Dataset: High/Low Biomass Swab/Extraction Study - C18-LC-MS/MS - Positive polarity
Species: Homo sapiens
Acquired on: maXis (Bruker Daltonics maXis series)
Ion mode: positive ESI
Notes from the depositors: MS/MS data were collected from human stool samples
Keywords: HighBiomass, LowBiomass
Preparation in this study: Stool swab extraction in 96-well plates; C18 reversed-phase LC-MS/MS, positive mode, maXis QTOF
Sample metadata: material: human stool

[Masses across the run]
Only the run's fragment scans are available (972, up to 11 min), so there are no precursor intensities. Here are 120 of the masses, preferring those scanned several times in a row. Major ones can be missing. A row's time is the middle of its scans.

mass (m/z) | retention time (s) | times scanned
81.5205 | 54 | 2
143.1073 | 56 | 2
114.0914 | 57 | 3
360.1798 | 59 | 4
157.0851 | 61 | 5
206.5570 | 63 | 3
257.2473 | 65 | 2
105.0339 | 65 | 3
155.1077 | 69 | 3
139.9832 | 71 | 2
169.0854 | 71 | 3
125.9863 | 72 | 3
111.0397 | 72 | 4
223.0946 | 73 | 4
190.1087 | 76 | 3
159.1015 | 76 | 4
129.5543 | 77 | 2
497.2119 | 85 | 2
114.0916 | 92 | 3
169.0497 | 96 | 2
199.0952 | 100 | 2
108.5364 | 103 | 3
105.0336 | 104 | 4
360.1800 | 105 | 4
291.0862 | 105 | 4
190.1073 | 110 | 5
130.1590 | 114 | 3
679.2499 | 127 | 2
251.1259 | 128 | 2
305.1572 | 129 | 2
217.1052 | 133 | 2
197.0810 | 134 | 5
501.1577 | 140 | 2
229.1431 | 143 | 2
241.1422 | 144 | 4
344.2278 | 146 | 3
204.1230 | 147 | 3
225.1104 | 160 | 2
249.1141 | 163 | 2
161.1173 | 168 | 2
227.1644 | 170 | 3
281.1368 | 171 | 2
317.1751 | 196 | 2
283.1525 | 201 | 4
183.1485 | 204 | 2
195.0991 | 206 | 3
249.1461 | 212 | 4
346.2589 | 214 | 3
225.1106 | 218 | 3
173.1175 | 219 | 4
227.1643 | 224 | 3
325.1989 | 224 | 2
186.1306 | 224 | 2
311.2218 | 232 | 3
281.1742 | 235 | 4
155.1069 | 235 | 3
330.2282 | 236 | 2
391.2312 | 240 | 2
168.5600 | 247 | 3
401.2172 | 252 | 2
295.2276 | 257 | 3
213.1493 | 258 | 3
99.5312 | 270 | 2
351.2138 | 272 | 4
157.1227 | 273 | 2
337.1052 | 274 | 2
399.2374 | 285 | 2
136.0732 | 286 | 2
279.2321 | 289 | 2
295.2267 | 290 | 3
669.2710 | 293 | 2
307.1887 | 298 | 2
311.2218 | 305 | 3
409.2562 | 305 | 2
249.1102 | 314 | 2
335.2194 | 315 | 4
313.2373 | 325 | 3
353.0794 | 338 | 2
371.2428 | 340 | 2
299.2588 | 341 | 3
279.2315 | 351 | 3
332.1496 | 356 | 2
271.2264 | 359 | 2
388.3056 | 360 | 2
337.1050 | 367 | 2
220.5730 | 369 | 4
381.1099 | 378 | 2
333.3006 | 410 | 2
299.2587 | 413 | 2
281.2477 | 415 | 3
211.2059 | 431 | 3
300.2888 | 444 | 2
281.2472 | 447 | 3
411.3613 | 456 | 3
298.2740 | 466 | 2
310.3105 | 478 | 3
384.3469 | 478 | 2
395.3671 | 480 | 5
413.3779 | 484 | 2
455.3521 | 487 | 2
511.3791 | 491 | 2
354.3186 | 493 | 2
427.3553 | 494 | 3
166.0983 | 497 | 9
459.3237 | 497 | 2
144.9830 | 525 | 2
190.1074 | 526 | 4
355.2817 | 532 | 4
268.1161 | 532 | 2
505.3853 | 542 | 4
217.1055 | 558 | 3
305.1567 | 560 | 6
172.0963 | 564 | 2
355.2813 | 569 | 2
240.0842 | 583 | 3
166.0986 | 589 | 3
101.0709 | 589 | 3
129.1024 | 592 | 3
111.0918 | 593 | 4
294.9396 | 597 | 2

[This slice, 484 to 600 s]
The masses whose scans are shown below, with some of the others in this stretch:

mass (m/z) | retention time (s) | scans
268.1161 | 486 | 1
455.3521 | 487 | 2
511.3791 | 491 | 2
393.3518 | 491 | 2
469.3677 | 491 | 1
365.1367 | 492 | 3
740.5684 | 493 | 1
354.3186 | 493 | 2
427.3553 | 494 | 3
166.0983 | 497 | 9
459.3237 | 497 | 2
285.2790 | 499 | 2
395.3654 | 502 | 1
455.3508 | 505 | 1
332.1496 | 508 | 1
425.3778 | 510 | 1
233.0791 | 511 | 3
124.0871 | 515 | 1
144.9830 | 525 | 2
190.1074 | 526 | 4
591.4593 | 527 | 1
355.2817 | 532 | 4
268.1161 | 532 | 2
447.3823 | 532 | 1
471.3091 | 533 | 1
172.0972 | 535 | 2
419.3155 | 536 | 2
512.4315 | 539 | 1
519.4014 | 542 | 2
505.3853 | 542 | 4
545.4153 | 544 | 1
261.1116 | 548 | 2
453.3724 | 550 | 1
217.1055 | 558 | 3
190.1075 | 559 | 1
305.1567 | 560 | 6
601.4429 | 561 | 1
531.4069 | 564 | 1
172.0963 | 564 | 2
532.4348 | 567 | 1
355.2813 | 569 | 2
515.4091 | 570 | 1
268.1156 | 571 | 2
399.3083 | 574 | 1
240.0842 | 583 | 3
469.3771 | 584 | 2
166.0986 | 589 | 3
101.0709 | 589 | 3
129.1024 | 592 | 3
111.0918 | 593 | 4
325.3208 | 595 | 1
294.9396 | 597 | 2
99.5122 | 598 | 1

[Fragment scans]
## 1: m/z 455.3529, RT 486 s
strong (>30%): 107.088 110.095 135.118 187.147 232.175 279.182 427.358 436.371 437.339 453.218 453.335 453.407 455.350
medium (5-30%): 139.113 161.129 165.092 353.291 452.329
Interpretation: Composition C30H47O3+; not identified further. Some main peaks are unassigned, so the spectrum may be mixed.

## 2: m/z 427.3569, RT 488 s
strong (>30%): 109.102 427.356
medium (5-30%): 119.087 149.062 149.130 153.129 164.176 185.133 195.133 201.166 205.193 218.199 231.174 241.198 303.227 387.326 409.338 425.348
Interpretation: Tentative composition C29H47O2+. Some main peaks are unassigned, so the spectrum may be mixed.

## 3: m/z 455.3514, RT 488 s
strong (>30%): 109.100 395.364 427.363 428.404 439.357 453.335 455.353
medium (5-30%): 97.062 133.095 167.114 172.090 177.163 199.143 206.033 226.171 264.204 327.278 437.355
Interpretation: Composition C30H47O3+; not identified further. This scan alone may not settle the call. Some main peaks are unassigned, so the spectrum may be mixed.

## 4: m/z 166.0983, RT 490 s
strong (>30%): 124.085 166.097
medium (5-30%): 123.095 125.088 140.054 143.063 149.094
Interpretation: Tentative composition C8H12N3O+. This scan alone may not settle the call.

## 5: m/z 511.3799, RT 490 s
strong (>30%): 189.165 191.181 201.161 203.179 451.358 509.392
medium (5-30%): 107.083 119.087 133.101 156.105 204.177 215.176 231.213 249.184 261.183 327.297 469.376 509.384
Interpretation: Tentative composition C33H51O4+. (p = 0.87).
Peak assignments:
- 119.087 C9H11+
- 133.101 C10H13+
- 189.165 C14H21+
- 191.181 C14H23+
- 203.179 C15H23+
- 231.213 C17H27+
- 249.184 C16H25O2+
- 261.183 C17H25O2+
- 451.358 C31H47O2+ (C2H4O2 lost)

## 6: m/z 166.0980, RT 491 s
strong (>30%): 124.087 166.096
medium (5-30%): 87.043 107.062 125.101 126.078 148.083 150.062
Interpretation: Tentative composition C8H12N3O+. This scan alone may not settle the call. (p = 0.62).
Peak assignments:
- 107.062 C6H7N2+ (C2H5NO lost)
- 124.087 C6H10N3+ (C2H2O lost)
- 166.096 C8H12N3O+ (precursor)

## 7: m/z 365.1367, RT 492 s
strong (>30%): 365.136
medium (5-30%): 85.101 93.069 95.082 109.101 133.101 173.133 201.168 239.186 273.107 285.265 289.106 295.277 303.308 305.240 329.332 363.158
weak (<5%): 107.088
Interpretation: Composition C20H22NaO5+; not identified further. Another ion of the same compound would help confirm this.

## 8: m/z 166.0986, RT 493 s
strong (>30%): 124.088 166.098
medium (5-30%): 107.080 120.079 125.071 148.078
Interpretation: C8H12N3O+; most likely C8H11N3O as [M+H]+. No structure assigned. This scan alone may not settle the call. (p = 0.74).
Peak assignments:
- 124.088 C6H10N3+ (C2H2O lost)
- 125.071 C6H9N2O+ (C2H3N lost)
- 166.098 C8H12N3O+ (precursor)

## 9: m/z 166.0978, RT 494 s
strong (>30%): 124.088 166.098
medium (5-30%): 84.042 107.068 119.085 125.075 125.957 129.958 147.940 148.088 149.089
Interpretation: Tentative composition C8H12N3O+. This scan alone may not settle the call.

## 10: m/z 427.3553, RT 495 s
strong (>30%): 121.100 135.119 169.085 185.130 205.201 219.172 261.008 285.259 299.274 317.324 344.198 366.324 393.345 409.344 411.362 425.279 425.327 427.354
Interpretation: Tentative composition C29H47O2+. This scan alone may not settle the call. Some main peaks are unassigned, so the spectrum may be mixed.

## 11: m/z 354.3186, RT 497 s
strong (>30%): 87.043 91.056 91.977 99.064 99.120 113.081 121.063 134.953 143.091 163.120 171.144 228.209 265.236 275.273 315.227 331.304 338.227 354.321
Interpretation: Low-mass fragments fit 113.081 C4H9N4+, 87.043 C4H7O2+. No formula scored well. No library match.

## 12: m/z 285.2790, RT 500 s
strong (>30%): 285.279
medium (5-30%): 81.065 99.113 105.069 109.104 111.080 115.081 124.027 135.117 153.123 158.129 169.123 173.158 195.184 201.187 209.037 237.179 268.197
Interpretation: Tentative composition C18H37O2+.

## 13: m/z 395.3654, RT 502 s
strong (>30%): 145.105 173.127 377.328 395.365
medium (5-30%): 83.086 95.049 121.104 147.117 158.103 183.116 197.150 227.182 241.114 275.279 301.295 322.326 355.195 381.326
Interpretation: Tentative composition C29H47+. This scan alone may not settle the call. Some main peaks are unassigned, so the spectrum may be mixed.

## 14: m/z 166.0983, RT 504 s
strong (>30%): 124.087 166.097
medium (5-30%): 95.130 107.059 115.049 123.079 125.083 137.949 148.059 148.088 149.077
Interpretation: Tentative composition C8H12N3O+. (p = 0.59).
Peak assignments:
- 107.059 C6H7N2+ (C2H5NO lost)
- 124.087 C6H10N3+ (C2H2O lost)
- 148.088 C8H10N3+ (H2O lost)
- 166.097 C8H12N3O+ (precursor)
Ranked candidates for C8H11N3O [M+H]+:
- N-(2,4-diaminophenyl)acetamide, CC(=O)Nc1ccc(N)cc1N 7%
- CC(=O)Nc1nc(N)ccc1C (in silico) 4%
- other 89%

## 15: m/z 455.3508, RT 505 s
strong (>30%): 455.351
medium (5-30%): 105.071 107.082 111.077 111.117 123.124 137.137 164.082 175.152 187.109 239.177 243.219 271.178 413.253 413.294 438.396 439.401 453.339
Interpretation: Tentative composition C30H47O3+. Some main peaks are unassigned, so the spectrum may be mixed.

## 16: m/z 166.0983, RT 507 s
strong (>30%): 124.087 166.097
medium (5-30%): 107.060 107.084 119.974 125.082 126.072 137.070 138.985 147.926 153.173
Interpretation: Composition C8H12N3O+; not identified further. This scan alone may not settle the call.

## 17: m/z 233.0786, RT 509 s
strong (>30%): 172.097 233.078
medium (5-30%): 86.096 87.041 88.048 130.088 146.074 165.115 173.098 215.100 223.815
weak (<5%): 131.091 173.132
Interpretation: Low-mass fragments fit 130.088 C6H12NO2+, 86.096 C5H12N+. No formula scored well. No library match.

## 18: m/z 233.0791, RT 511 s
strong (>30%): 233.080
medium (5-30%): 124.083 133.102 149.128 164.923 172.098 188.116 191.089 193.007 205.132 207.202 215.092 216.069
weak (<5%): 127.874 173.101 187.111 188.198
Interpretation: Low-mass fragments fit 133.102 C10H13+. No formula scored well. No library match.

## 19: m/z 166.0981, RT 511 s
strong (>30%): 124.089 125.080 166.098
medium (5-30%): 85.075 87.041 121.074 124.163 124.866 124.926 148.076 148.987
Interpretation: Tentative composition C8H12N3O+. This scan alone may not settle the call.

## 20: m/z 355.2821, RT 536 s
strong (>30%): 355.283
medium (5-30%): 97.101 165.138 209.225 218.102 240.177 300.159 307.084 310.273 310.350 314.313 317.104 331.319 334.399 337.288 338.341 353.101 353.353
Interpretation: Neutral losses: C6H10O4 to 209.225. Low-mass fragments fit 97.101 C7H13+. No formula scored well. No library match.

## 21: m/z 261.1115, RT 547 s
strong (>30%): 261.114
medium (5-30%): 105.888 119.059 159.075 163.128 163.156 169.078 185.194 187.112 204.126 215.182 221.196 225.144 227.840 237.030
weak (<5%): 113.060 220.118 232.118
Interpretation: Neutral losses: C2H2O3 to 187.112. No formula scored well. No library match.

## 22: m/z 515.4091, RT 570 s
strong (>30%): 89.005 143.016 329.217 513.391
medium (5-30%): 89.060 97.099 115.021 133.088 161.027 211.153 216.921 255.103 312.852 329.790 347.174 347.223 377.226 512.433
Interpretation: Low-mass fragments fit 89.060 C4H9O2+. No formula scored well. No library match.

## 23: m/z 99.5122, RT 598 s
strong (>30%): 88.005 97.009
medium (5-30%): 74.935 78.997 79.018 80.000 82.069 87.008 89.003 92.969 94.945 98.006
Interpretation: No formula scored well. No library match.

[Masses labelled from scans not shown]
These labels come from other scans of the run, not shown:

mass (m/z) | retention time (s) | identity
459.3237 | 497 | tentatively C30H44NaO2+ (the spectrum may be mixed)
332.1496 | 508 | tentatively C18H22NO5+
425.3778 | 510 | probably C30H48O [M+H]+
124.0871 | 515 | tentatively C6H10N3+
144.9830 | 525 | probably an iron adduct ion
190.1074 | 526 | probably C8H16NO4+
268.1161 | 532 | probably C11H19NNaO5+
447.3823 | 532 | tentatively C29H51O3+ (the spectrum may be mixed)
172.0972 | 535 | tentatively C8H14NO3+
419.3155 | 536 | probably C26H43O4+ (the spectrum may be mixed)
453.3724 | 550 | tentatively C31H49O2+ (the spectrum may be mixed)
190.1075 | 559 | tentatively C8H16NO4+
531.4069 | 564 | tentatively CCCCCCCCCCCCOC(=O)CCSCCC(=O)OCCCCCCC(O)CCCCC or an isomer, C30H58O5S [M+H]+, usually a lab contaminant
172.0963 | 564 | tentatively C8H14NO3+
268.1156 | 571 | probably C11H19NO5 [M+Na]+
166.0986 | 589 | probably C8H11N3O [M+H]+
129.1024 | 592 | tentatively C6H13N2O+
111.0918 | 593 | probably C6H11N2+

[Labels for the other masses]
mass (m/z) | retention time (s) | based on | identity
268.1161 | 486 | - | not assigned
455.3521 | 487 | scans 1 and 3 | probably C30H47O3+ (the spectrum may be mixed)
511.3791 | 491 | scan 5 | tentatively C33H51O4+
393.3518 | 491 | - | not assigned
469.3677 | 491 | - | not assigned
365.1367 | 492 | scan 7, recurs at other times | probably C20H22NaO5+ (perhaps background, or a peak's tail)
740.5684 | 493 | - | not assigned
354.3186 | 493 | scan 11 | not assigned
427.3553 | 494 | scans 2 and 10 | tentatively C29H47O2+ (the spectrum may be mixed)
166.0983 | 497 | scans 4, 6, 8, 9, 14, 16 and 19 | probably C8H11N3O [M+H]+
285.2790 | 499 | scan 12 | tentatively C18H37O2+
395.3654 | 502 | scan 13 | tentatively C29H47+ (the spectrum may be mixed)
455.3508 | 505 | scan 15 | tentatively C30H47O3+ (the spectrum may be mixed)
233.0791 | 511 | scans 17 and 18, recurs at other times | not assigned (perhaps background, or a peak's tail)
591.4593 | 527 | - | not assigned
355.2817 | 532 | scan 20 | not assigned
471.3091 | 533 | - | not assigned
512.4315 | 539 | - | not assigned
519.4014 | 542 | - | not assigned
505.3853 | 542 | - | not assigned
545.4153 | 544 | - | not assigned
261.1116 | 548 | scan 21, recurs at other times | not assigned (perhaps background, or a peak's tail)
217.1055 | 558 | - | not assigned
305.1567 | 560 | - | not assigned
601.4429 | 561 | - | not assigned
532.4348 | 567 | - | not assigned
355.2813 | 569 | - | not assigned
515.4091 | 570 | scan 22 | not assigned
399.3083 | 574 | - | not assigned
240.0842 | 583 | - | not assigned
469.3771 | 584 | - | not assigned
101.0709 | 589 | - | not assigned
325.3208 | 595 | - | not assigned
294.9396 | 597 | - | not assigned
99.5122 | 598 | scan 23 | not assigned